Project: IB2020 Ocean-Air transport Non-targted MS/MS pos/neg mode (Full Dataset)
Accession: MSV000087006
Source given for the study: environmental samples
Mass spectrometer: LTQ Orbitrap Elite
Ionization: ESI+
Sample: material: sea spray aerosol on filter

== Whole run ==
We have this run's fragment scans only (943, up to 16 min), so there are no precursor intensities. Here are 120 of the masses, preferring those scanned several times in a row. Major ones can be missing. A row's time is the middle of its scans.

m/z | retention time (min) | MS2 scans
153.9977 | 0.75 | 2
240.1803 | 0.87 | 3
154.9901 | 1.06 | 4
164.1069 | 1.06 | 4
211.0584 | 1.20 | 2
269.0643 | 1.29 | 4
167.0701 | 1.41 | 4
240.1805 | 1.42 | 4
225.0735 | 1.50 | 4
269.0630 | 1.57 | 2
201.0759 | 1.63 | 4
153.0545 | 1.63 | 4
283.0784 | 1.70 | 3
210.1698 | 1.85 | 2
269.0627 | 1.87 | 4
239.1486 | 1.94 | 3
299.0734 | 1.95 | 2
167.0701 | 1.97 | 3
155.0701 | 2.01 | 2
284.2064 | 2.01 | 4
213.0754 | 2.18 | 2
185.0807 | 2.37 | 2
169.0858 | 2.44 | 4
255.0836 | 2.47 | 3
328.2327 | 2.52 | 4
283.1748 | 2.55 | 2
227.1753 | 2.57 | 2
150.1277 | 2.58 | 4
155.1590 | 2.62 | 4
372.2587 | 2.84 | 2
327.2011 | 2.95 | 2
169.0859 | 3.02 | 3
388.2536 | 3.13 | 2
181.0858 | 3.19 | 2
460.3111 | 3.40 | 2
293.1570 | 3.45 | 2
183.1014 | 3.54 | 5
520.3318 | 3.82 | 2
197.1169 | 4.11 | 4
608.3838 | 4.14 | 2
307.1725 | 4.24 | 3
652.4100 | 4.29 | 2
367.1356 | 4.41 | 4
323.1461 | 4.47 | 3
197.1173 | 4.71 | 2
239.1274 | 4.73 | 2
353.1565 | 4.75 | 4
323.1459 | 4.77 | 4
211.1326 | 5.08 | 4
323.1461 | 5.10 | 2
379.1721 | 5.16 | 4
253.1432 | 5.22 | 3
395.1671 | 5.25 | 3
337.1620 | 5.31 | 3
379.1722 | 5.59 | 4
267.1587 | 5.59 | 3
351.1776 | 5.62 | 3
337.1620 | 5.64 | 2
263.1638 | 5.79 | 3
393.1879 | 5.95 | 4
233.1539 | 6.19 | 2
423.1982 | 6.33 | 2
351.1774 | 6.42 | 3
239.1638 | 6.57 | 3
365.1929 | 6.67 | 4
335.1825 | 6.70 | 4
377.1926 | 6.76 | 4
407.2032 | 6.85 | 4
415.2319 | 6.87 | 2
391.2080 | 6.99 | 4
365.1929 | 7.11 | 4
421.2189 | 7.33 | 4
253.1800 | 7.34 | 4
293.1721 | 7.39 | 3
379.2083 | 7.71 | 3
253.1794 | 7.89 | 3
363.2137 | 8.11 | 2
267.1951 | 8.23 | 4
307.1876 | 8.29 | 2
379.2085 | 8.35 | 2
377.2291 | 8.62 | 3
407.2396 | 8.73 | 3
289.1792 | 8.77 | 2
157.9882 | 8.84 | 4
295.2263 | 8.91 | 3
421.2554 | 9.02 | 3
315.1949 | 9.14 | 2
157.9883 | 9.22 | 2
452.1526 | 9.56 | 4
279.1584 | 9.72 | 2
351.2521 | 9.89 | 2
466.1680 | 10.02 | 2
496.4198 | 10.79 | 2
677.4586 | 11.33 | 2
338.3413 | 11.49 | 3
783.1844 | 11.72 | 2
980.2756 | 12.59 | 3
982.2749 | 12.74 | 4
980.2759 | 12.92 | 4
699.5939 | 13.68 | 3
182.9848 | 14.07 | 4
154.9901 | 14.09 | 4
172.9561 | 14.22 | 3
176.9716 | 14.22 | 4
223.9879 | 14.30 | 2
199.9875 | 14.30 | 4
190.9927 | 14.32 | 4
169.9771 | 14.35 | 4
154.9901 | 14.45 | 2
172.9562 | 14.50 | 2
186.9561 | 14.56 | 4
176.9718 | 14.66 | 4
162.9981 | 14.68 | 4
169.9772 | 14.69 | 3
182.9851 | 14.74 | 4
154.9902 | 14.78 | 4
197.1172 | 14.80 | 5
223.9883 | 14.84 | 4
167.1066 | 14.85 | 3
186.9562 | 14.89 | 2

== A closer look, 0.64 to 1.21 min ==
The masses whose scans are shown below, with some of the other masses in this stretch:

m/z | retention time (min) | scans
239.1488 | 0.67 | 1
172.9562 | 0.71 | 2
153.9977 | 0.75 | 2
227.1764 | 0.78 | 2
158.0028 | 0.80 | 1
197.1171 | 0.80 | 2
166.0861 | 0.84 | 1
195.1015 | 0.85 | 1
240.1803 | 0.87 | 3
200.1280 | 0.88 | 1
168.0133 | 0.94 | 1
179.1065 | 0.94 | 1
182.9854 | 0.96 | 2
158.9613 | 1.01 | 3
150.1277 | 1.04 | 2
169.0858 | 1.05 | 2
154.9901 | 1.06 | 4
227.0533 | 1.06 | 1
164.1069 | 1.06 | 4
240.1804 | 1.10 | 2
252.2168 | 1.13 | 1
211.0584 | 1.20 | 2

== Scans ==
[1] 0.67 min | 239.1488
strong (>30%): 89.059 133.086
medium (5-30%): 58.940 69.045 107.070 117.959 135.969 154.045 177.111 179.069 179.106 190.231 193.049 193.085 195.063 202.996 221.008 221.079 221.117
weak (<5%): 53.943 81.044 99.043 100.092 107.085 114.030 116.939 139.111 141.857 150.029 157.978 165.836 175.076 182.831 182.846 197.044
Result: Likely formula C10H22O6 ([M+H]+, ion C10H23O6+).
Candidates for C10H22O6 [M+H]+, with the chance of each:
pentaethylene glycol, OCCOCCOCCOCCOCCO (0.39)
other (0.61)

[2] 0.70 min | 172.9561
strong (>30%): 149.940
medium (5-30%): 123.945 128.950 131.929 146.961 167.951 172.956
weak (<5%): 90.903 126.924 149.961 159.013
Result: Likely inorganic or metal-containing ion.

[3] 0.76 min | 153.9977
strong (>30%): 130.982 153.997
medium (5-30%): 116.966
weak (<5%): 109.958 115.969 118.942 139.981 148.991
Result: Likely inorganic or metal-containing ion.

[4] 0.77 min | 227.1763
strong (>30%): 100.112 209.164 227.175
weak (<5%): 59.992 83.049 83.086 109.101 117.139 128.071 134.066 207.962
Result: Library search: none. No confident formula. Mass differences fit H2O to 209.164. By mass alone: 100.112 C6H14N+.

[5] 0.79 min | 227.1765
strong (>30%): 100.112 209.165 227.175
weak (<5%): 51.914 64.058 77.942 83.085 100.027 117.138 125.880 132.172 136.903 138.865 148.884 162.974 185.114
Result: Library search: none. No confident formula. Mass differences fit H2O to 209.165. By mass alone: 100.112 C6H14N+.

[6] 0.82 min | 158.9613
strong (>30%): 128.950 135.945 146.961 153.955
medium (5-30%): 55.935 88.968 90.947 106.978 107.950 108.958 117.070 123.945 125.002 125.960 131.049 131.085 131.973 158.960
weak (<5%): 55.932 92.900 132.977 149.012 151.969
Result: Likely inorganic or metal-containing ion.

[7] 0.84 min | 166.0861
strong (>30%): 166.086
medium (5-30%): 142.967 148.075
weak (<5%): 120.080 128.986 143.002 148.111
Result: Likely formula C9H11NO2 ([M+H]+, ion C9H12NO2+).

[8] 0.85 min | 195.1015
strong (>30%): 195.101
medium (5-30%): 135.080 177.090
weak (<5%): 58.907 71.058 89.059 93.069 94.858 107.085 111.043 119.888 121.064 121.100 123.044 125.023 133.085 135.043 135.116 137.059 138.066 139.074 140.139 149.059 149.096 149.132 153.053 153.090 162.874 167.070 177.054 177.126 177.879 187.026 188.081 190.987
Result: Likely formula C11H14O3 ([M+H]+, ion C11H15O3+).

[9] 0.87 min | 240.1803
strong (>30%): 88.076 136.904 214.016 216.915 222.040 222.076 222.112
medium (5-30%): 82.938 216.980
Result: Ion formula C10H26NO5+; adduct and structure open. A better scan would help confirm this.

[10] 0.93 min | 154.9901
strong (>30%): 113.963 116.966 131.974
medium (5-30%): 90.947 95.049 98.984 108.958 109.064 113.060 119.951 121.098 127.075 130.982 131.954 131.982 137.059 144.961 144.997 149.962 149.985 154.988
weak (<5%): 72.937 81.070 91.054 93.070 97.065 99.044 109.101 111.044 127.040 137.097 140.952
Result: Likely inorganic or metal-containing ion.

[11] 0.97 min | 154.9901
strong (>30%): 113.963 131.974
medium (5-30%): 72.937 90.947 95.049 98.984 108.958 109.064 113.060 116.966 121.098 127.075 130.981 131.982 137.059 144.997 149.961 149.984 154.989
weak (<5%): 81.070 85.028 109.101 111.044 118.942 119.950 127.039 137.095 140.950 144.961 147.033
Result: Likely inorganic or metal-containing ion.

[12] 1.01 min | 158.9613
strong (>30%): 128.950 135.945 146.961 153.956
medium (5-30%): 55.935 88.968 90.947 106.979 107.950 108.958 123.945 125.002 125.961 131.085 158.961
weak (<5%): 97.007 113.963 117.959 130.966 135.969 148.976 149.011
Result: Likely inorganic or metal-containing ion.

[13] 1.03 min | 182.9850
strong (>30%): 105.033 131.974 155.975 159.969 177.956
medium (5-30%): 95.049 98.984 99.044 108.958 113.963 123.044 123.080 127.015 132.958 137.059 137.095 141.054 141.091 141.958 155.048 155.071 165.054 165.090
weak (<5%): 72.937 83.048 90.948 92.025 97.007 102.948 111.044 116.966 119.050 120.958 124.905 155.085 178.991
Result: Likely inorganic or metal-containing ion.

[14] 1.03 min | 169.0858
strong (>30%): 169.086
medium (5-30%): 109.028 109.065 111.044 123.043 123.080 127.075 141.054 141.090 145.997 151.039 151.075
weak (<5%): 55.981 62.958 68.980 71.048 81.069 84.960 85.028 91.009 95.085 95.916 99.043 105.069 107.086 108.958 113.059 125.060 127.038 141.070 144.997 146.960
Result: Likely formula C9H12O3 ([M+H]+, ion C9H13O3+).
Candidates for C9H12O3 [M+H]+, with the chance of each:
3-methyl-2-(3-oxobutyl)-2H-furan-5-one, CC(=O)CCC1OC(=O)C=C1C (0.12)
3,5-dimethyl-5-(2-oxopropyl)furan-2-one, CC(=O)CC1(C)C=C(C)C(=O)O1 (0.04)
8-oxaspiro[4.5]decane-7,9-dione, O=C1CC2(CCCC2)CC(=O)O1 (0.03)
other (0.81)

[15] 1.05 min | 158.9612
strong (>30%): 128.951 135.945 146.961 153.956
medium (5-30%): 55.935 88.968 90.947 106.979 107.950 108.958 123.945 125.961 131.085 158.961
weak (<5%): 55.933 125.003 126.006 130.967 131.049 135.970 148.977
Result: Likely inorganic or metal-containing ion.

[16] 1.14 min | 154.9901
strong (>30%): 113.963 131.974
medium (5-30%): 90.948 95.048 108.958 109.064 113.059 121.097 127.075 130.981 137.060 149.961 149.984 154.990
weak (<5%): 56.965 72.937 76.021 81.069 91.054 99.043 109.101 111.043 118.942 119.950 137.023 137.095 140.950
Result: Likely inorganic or metal-containing ion.

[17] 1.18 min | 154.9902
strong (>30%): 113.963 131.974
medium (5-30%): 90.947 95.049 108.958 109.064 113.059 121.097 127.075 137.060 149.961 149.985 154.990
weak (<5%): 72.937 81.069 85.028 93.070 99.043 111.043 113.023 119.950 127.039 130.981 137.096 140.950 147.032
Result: Likely inorganic or metal-containing ion.

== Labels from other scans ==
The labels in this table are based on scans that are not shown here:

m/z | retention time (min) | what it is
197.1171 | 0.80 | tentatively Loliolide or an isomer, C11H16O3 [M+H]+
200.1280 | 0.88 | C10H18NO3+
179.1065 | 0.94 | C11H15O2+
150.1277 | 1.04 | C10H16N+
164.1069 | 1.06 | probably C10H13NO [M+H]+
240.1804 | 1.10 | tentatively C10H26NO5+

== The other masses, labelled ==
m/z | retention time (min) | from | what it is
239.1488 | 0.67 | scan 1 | probably C10H22O6 [M+H]+
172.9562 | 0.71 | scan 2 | probably an inorganic or metal-containing ion
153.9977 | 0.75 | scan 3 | probably an inorganic or metal-containing ion
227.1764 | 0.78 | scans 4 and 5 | no label
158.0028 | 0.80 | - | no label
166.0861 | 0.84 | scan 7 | probably C9H11NO2 [M+H]+
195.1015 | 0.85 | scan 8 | probably C11H14O3 [M+H]+
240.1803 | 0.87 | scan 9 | probably C10H26NO5+
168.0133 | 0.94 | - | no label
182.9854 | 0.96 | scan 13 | probably an inorganic or metal-containing ion
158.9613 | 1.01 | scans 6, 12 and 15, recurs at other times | probably an inorganic or metal-containing ion (perhaps background, or a peak's tail)
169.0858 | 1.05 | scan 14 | probably C9H12O3 [M+H]+
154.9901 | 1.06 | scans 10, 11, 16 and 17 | probably an inorganic or metal-containing ion
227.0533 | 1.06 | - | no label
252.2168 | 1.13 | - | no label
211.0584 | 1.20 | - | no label